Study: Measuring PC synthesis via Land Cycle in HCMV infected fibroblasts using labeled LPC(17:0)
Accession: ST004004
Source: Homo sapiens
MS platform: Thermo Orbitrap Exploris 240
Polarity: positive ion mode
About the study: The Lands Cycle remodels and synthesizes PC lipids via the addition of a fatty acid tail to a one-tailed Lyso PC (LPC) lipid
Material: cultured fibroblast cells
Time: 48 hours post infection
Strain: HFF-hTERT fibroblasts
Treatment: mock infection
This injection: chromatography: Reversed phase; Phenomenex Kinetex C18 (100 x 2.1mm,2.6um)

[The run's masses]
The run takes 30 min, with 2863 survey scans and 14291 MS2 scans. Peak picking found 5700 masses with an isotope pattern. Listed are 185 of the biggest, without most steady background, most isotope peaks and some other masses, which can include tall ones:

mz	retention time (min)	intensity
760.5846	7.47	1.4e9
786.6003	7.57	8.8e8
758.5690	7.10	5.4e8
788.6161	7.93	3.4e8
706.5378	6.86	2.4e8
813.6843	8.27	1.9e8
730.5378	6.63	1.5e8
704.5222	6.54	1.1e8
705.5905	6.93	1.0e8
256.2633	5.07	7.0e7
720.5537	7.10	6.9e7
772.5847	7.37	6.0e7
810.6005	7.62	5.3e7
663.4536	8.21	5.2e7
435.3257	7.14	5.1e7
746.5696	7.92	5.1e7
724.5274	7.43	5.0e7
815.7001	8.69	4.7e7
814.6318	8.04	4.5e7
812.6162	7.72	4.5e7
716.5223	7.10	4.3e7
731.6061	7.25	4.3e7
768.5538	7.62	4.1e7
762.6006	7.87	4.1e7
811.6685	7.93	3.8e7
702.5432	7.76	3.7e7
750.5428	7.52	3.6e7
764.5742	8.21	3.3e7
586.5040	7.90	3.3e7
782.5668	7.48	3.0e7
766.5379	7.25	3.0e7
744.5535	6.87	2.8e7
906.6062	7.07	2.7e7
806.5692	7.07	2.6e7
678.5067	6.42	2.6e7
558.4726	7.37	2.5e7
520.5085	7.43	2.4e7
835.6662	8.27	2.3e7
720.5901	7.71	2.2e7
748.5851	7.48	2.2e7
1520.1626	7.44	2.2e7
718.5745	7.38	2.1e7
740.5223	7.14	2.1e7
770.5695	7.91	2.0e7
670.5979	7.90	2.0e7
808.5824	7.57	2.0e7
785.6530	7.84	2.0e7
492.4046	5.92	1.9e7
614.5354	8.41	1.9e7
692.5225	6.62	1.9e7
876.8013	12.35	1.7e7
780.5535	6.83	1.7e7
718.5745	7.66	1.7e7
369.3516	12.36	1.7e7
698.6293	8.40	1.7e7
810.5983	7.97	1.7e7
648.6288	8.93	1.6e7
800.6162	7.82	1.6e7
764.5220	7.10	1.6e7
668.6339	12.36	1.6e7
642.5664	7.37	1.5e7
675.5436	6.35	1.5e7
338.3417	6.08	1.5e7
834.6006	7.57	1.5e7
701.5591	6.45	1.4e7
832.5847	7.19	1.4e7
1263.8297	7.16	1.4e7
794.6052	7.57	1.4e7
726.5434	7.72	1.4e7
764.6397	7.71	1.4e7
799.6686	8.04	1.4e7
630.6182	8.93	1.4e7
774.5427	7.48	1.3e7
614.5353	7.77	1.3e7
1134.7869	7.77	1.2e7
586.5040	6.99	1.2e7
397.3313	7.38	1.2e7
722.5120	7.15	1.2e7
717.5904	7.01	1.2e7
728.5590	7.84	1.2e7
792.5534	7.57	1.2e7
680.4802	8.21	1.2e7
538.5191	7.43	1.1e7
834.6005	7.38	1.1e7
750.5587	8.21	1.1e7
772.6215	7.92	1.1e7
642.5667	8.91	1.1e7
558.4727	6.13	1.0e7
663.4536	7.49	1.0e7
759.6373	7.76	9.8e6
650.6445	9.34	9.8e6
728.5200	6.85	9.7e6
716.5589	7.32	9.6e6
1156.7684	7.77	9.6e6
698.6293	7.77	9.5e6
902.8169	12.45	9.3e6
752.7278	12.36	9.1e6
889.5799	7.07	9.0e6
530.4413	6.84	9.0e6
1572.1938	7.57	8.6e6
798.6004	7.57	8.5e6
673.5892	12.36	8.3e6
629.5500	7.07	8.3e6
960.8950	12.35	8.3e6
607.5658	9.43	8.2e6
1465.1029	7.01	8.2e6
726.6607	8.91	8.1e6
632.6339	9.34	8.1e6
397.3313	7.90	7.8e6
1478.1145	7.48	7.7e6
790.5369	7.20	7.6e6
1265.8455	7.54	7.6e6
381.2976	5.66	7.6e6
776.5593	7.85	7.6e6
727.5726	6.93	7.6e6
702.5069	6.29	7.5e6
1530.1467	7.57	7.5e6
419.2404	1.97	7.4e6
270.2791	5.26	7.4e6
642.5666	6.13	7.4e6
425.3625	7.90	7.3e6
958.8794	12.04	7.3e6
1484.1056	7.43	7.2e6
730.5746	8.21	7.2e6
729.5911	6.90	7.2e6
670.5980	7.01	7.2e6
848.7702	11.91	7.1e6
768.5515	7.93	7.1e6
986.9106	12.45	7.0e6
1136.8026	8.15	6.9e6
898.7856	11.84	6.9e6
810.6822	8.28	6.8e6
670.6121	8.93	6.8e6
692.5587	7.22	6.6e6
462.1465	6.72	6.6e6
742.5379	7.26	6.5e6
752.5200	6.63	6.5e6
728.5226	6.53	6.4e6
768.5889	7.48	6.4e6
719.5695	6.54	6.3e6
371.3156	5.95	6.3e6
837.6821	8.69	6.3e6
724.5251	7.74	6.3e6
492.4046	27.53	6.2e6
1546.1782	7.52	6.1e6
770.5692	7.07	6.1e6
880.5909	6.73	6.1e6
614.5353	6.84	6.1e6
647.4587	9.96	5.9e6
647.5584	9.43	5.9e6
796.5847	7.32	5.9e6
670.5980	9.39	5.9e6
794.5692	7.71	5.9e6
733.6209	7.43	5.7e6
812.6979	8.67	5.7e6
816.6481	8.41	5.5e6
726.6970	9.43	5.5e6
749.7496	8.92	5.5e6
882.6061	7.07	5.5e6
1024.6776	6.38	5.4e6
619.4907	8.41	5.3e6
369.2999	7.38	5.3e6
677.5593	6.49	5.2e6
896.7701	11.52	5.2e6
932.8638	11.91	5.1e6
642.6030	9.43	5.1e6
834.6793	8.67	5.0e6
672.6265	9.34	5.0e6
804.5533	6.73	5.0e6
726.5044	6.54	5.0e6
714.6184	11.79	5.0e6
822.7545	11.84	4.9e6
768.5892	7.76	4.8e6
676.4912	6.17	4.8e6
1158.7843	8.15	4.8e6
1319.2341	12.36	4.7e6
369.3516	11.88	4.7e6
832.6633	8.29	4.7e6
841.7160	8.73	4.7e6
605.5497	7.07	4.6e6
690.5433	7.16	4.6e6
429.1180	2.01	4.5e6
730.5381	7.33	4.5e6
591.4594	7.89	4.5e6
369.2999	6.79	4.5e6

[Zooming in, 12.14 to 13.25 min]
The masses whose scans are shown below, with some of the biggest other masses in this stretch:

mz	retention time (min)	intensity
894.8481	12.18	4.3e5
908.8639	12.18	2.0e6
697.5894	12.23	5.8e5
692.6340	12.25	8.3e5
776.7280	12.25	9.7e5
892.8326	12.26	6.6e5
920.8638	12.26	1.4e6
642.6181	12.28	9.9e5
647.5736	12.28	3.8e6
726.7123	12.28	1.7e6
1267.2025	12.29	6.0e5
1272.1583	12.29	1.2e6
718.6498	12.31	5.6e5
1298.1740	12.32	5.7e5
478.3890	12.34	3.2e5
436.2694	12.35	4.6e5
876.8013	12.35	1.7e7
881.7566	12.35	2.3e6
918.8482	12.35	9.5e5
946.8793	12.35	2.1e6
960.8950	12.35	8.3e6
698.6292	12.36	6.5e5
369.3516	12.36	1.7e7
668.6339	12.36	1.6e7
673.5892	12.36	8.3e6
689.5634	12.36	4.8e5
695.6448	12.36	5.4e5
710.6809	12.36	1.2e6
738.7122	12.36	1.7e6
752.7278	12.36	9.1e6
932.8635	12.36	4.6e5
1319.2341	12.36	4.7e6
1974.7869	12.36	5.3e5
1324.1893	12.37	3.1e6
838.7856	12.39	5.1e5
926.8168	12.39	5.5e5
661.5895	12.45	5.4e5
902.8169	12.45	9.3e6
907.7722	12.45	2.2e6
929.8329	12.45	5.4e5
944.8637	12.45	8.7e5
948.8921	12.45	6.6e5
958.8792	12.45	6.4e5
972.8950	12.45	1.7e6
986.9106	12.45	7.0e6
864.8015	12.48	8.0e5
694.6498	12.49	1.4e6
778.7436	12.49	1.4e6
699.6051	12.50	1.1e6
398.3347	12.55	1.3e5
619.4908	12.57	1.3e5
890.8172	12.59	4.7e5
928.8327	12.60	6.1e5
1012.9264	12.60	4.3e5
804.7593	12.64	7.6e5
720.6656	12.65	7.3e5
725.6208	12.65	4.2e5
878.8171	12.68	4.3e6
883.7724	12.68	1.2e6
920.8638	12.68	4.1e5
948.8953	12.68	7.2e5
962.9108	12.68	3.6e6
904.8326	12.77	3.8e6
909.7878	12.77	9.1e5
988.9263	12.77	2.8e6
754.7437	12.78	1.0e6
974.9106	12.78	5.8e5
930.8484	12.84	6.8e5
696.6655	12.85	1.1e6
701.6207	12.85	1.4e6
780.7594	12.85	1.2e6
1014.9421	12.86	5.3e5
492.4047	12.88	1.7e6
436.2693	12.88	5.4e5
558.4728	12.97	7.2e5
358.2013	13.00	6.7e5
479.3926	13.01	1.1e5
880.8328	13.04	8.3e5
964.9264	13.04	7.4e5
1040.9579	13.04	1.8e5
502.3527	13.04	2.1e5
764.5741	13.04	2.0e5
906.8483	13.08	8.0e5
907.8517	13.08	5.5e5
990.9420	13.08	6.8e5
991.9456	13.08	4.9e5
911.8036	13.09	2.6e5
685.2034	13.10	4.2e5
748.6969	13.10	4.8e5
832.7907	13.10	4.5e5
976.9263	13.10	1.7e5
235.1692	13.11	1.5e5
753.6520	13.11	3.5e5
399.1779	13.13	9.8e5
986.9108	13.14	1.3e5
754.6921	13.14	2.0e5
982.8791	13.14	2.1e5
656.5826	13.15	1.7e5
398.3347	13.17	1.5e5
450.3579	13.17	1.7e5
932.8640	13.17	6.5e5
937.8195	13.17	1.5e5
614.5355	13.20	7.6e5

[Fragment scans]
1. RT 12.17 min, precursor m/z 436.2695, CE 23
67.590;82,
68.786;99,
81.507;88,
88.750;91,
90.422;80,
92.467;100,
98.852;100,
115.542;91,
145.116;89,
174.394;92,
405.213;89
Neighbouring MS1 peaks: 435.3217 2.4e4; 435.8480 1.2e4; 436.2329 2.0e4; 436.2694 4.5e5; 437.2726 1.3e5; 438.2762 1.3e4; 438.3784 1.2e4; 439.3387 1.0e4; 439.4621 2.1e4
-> Best ion formula, uncertain: C24H38NO6+. Some main peaks are unassigned, so the spectrum may be mixed.

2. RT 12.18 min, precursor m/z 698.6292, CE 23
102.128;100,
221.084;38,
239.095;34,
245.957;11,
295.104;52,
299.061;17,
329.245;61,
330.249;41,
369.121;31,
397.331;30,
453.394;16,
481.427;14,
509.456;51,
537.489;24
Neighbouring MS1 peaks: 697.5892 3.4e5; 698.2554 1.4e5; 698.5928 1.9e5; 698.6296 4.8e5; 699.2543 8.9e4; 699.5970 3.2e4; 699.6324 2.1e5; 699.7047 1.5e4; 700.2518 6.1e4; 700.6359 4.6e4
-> Composition C42H84NO6+; not identified further.

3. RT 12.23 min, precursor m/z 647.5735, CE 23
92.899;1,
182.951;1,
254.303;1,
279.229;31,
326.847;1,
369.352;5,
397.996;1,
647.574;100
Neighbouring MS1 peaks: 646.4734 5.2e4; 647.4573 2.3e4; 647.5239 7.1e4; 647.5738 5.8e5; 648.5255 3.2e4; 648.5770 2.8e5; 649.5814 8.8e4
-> [M+Na]+ of C43H76O2; a weak lead is Cholesteryl palmitate, CCCCCCCCCCCCCCCC(=O)OC1CCC2(C)C(=CCC3C2CCC2(C)C(C(C)CCCC(C)C)CCC32)C1 or something close to it. Confidence 0.52.
Peak formulas, by exact mass:
- 279.229 = C16H32NaO2+
- 369.352 = C27H45+
- 647.574 = precursor

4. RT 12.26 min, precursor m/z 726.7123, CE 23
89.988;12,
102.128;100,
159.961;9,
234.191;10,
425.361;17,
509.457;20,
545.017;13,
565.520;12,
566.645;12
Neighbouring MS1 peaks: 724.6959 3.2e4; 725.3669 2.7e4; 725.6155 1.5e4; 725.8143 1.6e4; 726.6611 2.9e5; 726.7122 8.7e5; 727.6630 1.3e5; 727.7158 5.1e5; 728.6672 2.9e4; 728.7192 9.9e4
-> Best ion formula, uncertain: C49H92NO2+. Confidence 0.65.

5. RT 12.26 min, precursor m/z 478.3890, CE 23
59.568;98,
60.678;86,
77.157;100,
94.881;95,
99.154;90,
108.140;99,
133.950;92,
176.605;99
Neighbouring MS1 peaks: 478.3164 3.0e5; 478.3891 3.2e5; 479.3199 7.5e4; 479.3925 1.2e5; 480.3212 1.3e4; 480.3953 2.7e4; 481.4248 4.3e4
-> Best ion formula, uncertain: C29H52NO4+. Some main peaks are unassigned, so the spectrum may be mixed.

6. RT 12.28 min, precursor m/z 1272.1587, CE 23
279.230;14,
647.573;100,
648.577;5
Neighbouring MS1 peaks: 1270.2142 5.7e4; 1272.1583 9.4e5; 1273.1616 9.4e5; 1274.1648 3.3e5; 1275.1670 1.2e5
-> Elutes with scan 3, and the two masses fit one molecule, C43H76O2, as [M+Na]+ there and [2M+Na]+ here. The ion is then C86H152NaO4+.

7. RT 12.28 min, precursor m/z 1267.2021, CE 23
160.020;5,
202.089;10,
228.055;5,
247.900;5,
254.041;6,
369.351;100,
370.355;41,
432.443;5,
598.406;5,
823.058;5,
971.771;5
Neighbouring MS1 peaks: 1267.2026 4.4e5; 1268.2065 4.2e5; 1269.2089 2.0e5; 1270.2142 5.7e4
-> Best ion formula, uncertain: C86H156NO4+. This ion alone may not settle the call. Confidence 0.83.
Peak formulas, by exact mass:
- 369.351 = C27H45+

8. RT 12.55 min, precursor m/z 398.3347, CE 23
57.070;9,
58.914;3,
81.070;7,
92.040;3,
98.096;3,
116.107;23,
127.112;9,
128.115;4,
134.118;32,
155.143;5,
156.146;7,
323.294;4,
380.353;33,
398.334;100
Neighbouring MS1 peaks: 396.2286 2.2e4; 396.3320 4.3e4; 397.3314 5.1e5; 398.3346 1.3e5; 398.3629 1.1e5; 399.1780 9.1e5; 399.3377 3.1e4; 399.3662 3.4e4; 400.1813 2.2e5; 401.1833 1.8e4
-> Composition C24H45O4+; not identified further. The selected precursor is its M+1 isotope peak.

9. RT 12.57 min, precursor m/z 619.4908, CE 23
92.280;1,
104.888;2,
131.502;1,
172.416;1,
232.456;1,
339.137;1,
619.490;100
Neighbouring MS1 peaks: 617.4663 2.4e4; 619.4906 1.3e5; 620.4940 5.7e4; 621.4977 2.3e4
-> Composition C36H68NaO6+; not identified further. This ion alone may not settle the call.

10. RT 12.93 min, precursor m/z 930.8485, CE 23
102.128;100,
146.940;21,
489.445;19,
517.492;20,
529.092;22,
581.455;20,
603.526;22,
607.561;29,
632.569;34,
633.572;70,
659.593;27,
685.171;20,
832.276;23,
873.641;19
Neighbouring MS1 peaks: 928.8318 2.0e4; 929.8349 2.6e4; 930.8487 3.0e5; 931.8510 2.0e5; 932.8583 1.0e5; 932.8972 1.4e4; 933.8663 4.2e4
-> Composition C59H112NO6+; not identified further.

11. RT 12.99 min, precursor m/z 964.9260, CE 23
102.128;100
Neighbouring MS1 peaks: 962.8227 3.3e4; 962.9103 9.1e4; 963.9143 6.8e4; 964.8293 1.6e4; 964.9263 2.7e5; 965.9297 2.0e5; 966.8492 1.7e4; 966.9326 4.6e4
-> Best ion formula, uncertain: C61H122NO6+. A better scan would help confirm this. Confidence 0.78.

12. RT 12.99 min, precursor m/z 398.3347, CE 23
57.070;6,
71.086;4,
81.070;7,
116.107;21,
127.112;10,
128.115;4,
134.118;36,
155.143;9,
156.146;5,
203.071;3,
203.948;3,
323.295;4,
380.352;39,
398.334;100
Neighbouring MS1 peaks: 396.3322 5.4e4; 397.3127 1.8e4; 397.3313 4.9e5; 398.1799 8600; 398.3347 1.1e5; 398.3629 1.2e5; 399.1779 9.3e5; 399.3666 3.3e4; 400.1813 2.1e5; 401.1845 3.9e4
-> Composition C24H45O4+; not identified further. The selected precursor is its M+1 isotope peak. The spectrum may be mixed.

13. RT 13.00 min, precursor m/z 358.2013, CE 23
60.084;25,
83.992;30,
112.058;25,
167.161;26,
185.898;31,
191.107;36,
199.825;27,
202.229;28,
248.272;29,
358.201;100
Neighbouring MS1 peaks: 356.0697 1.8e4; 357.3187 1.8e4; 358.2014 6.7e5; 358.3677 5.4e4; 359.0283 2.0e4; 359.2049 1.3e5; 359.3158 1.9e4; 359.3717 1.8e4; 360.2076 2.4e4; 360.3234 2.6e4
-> Best ion formula, uncertain: C21H28NO4+.

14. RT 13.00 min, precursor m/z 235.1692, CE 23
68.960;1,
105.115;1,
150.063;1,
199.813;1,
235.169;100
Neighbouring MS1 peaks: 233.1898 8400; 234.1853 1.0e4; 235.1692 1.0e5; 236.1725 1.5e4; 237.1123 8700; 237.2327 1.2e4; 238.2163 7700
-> Best ion formula, uncertain: C15H23O2+. A better scan would help confirm this.

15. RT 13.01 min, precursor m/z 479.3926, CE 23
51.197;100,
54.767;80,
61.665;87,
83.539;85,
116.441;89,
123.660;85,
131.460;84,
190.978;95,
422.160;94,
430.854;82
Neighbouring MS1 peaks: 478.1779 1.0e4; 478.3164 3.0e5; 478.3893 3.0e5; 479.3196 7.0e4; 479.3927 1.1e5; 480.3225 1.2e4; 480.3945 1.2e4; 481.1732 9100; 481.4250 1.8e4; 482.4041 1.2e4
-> Best ion formula, uncertain: C29H52NO4+. The selected precursor is its M+1 isotope peak.

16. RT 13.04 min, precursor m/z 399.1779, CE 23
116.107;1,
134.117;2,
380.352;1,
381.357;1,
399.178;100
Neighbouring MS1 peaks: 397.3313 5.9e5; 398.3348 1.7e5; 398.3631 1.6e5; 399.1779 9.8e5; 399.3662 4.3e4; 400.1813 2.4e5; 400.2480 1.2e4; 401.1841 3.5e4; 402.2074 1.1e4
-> Best ion formula, uncertain: C21H28NaO6+. This ion alone may not settle the call.

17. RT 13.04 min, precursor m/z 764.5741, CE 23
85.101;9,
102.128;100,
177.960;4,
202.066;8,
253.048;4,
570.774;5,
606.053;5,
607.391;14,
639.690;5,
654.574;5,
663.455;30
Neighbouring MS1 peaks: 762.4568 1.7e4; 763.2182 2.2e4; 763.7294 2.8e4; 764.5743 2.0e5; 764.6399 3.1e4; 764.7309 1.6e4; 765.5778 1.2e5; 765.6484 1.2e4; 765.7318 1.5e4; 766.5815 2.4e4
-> No confident match or formula.

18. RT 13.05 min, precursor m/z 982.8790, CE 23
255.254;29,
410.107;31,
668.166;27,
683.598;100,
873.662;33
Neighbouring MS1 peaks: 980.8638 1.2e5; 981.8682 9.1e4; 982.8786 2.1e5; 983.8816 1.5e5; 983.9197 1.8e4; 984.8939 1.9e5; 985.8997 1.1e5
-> Ion C63H116NO6+, likely [M+NH4]+ of C63H112O6; structure open.

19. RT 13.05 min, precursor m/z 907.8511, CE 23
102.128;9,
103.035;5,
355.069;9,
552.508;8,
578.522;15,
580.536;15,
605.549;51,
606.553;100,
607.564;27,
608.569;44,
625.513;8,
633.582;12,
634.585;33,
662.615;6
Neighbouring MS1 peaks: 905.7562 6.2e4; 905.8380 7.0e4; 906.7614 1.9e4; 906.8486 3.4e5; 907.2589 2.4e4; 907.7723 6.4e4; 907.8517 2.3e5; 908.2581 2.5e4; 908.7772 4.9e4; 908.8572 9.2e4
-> Composition C57H112NO6+; not identified further. The selected precursor is its M+1 isotope peak.

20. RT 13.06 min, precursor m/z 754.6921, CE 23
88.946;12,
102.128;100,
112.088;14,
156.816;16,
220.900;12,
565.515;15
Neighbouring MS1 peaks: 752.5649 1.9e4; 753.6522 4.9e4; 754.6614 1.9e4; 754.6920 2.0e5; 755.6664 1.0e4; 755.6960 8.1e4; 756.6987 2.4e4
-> Best ion formula, uncertain: C46H92NO6+. Confidence 0.82.

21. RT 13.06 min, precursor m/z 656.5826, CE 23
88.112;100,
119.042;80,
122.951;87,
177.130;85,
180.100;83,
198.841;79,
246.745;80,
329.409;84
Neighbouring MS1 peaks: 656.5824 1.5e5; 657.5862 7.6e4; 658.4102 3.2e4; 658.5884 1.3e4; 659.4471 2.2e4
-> Best ion formula, uncertain: C39H78NO6+. A better scan would help confirm this. Some main peaks are unassigned, so the spectrum may be mixed.

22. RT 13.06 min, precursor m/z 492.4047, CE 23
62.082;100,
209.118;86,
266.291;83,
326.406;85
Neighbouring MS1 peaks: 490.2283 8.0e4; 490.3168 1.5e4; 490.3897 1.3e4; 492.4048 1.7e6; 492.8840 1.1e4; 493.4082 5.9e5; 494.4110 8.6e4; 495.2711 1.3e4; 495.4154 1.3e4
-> Best ion formula, uncertain: C30H54NO4+. A better scan would help confirm this. Some main peaks are unassigned, so the spectrum may be mixed.

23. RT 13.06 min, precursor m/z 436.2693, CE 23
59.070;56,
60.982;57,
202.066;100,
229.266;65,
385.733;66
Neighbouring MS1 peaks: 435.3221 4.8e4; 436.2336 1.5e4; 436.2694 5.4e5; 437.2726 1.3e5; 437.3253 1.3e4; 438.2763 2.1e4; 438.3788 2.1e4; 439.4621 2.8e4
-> Best ion formula, uncertain: C24H38NO6+. Some main peaks are unassigned, so the spectrum may be mixed.

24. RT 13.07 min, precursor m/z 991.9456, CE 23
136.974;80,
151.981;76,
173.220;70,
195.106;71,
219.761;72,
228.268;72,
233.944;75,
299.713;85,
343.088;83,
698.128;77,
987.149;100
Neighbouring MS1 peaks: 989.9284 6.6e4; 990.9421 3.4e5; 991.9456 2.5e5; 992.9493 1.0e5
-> Best ion formula, uncertain: C63H124NO6+. The selected precursor is its M+1 isotope peak.

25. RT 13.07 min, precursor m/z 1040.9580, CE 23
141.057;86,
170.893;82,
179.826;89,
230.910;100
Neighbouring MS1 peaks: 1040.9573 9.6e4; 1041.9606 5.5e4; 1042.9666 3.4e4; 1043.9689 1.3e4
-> Best ion formula, uncertain: C67H126NO6+. Some main peaks are unassigned, so the spectrum may be mixed.

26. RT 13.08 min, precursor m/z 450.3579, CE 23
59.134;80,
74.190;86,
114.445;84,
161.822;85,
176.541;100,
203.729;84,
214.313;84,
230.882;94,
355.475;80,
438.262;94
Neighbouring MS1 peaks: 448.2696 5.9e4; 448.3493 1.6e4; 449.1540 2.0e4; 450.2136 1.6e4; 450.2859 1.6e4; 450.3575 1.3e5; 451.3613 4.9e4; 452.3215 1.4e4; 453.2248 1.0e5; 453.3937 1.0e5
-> Best ion formula, uncertain: C27H48NO4+. Some main peaks are unassigned, so the spectrum may be mixed.

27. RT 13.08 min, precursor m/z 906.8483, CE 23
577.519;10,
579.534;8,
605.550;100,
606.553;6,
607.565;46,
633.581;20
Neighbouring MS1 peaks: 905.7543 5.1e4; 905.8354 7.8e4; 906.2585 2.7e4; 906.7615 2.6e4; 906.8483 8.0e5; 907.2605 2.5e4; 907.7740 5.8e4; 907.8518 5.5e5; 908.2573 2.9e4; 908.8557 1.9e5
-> [M+NH4]+ of TG 54:1, C57H108O6 (rule-based lipid annotation).
Peak formulas, by exact mass:
- 577.519 = C37H69O4+
- 579.534 = C37H71O4+
- 605.550 = C39H73O4+
- 607.565 = C39H75O4+
- 633.581 = C41H77O4+

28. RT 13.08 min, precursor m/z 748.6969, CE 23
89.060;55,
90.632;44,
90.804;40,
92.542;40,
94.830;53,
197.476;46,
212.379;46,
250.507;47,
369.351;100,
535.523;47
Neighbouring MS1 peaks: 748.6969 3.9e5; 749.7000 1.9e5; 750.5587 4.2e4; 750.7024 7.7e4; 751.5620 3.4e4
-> Likely the lipid CE 24:3 (C51H86O2, [M+NH4]+). Some main peaks are unassigned, so the spectrum may be mixed.

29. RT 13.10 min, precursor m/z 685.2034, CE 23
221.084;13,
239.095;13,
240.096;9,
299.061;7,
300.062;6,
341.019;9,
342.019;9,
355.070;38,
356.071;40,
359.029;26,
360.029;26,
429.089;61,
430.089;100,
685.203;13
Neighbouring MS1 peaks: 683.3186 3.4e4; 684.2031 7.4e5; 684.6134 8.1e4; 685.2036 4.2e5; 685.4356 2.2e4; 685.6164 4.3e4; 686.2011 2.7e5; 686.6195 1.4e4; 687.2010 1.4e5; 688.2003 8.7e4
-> Reads as siloxane background ion. Confidence 0.95.

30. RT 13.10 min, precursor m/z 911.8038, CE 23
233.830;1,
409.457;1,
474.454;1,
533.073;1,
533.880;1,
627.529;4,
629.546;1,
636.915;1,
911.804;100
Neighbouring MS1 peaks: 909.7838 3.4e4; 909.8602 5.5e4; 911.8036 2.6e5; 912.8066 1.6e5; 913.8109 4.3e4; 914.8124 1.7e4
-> Comes out with scan 27, and together they fit one molecule, C57H108O6, as [M+NH4]+ there and [M+Na]+ here. That would make the ion C57H108NaO6+.

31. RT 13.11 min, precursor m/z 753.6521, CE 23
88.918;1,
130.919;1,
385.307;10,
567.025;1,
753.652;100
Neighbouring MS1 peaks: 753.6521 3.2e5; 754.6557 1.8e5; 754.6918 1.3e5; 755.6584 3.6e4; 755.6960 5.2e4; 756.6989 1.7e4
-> Comes out with scan 28, and together they fit one molecule, C51H86O2, as [M+NH4]+ there and [M+Na]+ here. Tentatively the lipid CE 24:3 (C51H86O2, [M+Na]+). A better scan would help confirm this. Confidence 0.58.
Peak formulas, by exact mass:
- 385.307 = C24H42NaO2+
- 753.652 = precursor

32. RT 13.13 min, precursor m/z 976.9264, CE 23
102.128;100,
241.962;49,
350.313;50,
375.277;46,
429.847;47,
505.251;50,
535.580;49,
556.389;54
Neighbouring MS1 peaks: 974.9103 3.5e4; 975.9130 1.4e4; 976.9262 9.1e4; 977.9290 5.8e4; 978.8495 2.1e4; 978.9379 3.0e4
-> Best ion formula, uncertain: C62H122NO6+.

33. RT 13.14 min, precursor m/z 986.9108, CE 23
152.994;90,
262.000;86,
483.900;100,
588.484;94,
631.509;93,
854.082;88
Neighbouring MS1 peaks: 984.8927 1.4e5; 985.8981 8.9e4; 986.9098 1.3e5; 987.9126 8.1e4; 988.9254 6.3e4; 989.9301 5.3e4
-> Best ion formula, uncertain: C63H120NO6+. Some main peaks are unassigned, so the spectrum may be mixed.

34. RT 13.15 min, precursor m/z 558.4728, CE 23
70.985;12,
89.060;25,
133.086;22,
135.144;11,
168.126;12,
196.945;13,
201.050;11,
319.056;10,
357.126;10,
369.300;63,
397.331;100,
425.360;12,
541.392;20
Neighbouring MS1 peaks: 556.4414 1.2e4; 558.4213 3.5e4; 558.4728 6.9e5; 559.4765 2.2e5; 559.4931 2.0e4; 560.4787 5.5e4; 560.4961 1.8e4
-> Ion C32H64NO6+, likely [M+NH4]+ of C32H60O6; structure open. A better scan would help confirm this. Confidence 0.93.
Peak formulas, by exact mass:
- 369.300 = C22H41O4+
- 397.331 = C24H45O4+
Possible structures for C32H60O6 [M+NH4]+ (probability):
- 8% 2,2-bis(octanoyloxymethyl)butyl decanoate, CCCCCCCCCC(=O)OCC(CC)(COC(=O)CCCCCCC)COC(=O)CCCCCCC
- 92% not listed

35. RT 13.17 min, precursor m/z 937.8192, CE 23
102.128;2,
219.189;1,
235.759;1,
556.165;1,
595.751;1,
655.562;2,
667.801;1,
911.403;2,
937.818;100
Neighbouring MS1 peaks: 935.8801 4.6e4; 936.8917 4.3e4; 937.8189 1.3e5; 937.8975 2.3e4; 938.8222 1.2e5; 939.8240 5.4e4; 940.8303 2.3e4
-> Composition C59H110NaO6+; not identified further. This ion alone may not settle the call.

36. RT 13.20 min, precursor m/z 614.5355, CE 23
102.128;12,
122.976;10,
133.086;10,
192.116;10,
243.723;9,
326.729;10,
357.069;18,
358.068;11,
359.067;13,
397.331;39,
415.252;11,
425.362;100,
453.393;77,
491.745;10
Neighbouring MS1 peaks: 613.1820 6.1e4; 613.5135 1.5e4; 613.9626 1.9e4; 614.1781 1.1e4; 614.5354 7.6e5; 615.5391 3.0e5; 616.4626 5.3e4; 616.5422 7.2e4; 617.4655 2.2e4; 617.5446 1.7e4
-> Ion C36H72NO6+, likely [M+NH4]+ of C36H68O6; structure open. A better scan would help confirm this. Confidence 0.93.
Peak formulas, by exact mass:
- 397.331 = C24H45O4+
- 425.362 = C26H49O4+
- 453.393 = C28H53O4+

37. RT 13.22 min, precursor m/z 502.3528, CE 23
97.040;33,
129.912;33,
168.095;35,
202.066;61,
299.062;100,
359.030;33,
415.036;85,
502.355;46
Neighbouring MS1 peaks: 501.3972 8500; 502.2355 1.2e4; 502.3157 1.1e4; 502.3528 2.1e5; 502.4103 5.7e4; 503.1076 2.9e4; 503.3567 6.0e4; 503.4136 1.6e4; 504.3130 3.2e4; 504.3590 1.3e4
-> Reads as siloxane background ion. A better scan would help confirm this. Confidence 0.93.

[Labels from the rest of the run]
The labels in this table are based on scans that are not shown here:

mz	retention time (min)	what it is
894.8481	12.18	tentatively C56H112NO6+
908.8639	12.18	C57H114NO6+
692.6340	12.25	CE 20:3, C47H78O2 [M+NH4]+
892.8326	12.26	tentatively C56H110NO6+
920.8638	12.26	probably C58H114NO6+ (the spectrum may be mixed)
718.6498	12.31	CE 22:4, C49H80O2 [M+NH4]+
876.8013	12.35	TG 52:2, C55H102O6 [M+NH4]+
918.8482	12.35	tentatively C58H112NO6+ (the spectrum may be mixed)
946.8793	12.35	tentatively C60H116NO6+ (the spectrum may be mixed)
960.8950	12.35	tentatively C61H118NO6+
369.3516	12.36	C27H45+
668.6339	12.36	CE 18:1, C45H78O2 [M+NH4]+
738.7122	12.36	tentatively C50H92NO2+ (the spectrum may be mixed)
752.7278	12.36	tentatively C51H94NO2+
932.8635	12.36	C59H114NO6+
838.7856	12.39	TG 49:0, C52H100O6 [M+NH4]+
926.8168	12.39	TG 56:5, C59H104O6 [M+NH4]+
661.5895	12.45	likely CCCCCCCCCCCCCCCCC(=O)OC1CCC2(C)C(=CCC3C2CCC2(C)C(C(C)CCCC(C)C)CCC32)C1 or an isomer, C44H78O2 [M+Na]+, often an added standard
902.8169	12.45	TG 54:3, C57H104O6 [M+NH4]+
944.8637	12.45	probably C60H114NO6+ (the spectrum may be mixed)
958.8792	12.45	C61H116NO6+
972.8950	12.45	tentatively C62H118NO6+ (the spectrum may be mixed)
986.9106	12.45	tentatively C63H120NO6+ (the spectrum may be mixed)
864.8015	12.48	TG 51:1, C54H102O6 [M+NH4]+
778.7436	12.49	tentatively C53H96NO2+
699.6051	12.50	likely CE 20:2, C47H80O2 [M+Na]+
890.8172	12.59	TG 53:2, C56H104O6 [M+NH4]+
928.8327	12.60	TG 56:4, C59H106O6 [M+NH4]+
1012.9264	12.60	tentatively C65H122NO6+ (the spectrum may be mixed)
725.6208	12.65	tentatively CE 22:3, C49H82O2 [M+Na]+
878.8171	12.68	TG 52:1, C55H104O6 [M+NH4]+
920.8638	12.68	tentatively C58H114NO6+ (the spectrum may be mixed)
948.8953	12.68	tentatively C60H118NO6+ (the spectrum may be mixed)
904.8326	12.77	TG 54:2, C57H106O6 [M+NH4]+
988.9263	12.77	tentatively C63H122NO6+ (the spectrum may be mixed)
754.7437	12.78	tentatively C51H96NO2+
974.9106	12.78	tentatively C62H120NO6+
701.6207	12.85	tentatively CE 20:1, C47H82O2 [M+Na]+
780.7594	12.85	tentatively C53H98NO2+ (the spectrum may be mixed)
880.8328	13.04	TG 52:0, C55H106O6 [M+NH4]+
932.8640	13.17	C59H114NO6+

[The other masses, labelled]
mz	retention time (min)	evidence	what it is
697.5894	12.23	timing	probably [M+Na]+ of the molecule that gives 692.6340 (CE 20:3)
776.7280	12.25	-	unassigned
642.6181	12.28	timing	probably [M+NH4]+ of the molecule that gives 647.5736 (tentatively Cholesteryl palmitate or an isomer)
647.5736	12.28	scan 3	tentatively Cholesteryl palmitate or an isomer, C43H76O2 [M+Na]+
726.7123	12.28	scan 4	tentatively C49H92NO2+
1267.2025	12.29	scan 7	tentatively C86H156NO4+
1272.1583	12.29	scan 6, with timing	probably [2M+Na]+ of the molecule that gives 647.5736 (tentatively Cholesteryl palmitate or an isomer)
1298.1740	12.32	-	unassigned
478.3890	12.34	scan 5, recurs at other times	tentatively C29H52NO4+ (the spectrum may be mixed) (perhaps background, or a peak's tail)
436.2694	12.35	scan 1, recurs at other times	tentatively C24H38NO6+ (the spectrum may be mixed) (perhaps background, or a peak's tail)
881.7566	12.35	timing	probably [M+Na]+ of the molecule that gives 876.8013 (TG 52:2)
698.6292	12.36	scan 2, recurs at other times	probably C42H84NO6+ (perhaps background, or a peak's tail)
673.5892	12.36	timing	probably [M+Na]+ of the molecule that gives 668.6339 (CE 18:1)
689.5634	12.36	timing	probably [M+K]+ of the molecule that gives 668.6339 (CE 18:1)
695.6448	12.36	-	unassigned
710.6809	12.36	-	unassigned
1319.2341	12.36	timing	probably [2M+NH4]+ of the molecule that gives 668.6339 (CE 18:1)
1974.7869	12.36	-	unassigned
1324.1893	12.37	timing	probably [2M+Na]+ of the molecule that gives 668.6339 (CE 18:1)
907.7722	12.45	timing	probably [M+Na]+ of the molecule that gives 902.8169 (TG 54:3)
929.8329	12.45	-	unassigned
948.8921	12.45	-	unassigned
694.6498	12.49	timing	probably [M+NH4]+ of the molecule that gives 699.6051 (likely CE 20:2)
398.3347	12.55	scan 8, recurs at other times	perhaps an isotope peak of C24H45O4+ (perhaps background, or a peak's tail)
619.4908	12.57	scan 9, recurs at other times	probably C36H68NaO6+ (perhaps background, or a peak's tail)
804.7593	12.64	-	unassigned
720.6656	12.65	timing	probably [M+NH4]+ of the molecule that gives 725.6208 (tentatively CE 22:3)
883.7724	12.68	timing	probably [M+Na]+ of the molecule that gives 878.8171 (TG 52:1)
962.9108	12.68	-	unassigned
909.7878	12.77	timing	probably [M+Na]+ of the molecule that gives 904.8326 (TG 54:2)
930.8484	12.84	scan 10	probably C59H112NO6+
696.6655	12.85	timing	probably [M+NH4]+ of the molecule that gives 701.6207 (tentatively CE 20:1)
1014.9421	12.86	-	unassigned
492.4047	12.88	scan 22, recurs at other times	tentatively C30H54NO4+ (the spectrum may be mixed) (perhaps background, or a peak's tail)
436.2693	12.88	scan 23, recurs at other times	tentatively C24H38NO6+ (the spectrum may be mixed) (perhaps background, or a peak's tail)
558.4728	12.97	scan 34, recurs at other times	probably C32H60O6 [M+NH4]+ (perhaps background, or a peak's tail)
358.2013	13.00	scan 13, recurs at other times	tentatively C21H28NO4+ (perhaps background, or a peak's tail)
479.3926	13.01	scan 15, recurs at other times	perhaps an isotope peak of C29H52NO4+ (perhaps background, or a peak's tail)
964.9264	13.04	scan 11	tentatively C61H122NO6+
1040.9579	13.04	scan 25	tentatively C67H126NO6+ (the spectrum may be mixed)
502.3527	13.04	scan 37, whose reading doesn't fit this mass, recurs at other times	unassigned (perhaps background, or a peak's tail)
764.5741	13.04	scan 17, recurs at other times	unassigned (perhaps background, or a peak's tail)
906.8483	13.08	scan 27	TG 54:1, C57H108O6 [M+NH4]+
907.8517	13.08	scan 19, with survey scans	probably an isotope peak of 906.8483
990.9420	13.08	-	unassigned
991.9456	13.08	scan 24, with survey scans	probably an isotope peak of 990.9420
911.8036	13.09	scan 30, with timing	probably [M+Na]+ of the molecule that gives 906.8483 (TG 54:1)
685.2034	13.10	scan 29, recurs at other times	probably a siloxane background ion (perhaps background, or a peak's tail)
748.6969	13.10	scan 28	likely CE 24:3, C51H86O2 [M+NH4]+ (the spectrum may be mixed)
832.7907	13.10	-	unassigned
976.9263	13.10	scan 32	tentatively C62H122NO6+
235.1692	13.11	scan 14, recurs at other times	tentatively C15H23O2+ (perhaps background, or a peak's tail)
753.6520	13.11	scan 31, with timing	probably [M+Na]+ of the molecule that gives 748.6969 (likely CE 24:3)
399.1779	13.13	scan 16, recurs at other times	tentatively C21H28NaO6+ (perhaps background, or a peak's tail)
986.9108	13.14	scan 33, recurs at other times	tentatively C63H120NO6+ (the spectrum may be mixed) (perhaps background, or a peak's tail)
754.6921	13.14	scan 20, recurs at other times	tentatively C46H92NO6+ (perhaps background, or a peak's tail)
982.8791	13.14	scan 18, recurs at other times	probably C63H112O6 [M+NH4]+ (perhaps background, or a peak's tail)
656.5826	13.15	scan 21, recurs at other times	tentatively C39H78NO6+ (the spectrum may be mixed) (perhaps background, or a peak's tail)
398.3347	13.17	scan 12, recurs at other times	perhaps an isotope peak of C24H45O4+ (perhaps background, or a peak's tail)
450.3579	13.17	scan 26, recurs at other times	tentatively C27H48NO4+ (the spectrum may be mixed) (perhaps background, or a peak's tail)
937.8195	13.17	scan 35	probably C59H110NaO6+
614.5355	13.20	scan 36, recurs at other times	probably C36H68O6 [M+NH4]+ (perhaps background, or a peak's tail)

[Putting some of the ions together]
- At 12.25 min, 2 masses probably come from one molecule, CE 20:3 (C47H78O2): 692.6340 [M+NH4]+ and 697.5894 [M+Na]+.
- At 12.28 min, 3 masses probably come from one molecule, tentatively Cholesteryl palmitate or an isomer (C43H76O2): 647.5736 [M+Na]+, 642.6181 [M+NH4]+ and 1272.1583 [2M+Na]+.
- At 12.35 min, 2 masses probably come from one molecule, TG 52:2 (C55H102O6): 876.8013 [M+NH4]+ and 881.7566 [M+Na]+.
- At 12.36 min, 5 masses probably come from one molecule, CE 18:1 (C45H78O2): 668.6339 [M+NH4]+, 673.5892 [M+Na]+, 689.5634 [M+K]+, 1324.1893 [2M+Na]+ and 1319.2341 [2M+NH4]+.
- At 12.45 min, 2 masses probably come from one molecule, TG 54:3 (C57H104O6): 902.8169 [M+NH4]+ and 907.7722 [M+Na]+.
- At 12.50 min, 2 masses probably come from one molecule, likely CE 20:2 (C47H80O2): 699.6051 [M+Na]+ and 694.6498 [M+NH4]+.
- At 12.65 min, 2 masses probably come from one molecule, tentatively CE 22:3 (C49H82O2): 725.6208 [M+Na]+ and 720.6656 [M+NH4]+.
- At 12.68 min, 2 masses probably come from one molecule, TG 52:1 (C55H104O6): 878.8171 [M+NH4]+ and 883.7724 [M+Na]+.
- At 12.77 min, 2 masses probably come from one molecule, TG 54:2 (C57H106O6): 904.8326 [M+NH4]+ and 909.7878 [M+Na]+.
- At 12.85 min, 2 masses probably come from one molecule, tentatively CE 20:1 (C47H82O2): 701.6207 [M+Na]+ and 696.6655 [M+NH4]+.
- At 13.08 min, 2 masses probably come from one molecule, TG 54:1 (C57H108O6): 906.8483 [M+NH4]+ and 911.8036 [M+Na]+.
- At 13.10 min, 2 masses probably come from one molecule, likely CE 24:3 (C51H86O2): 748.6969 [M+NH4]+ and 753.6520 [M+Na]+.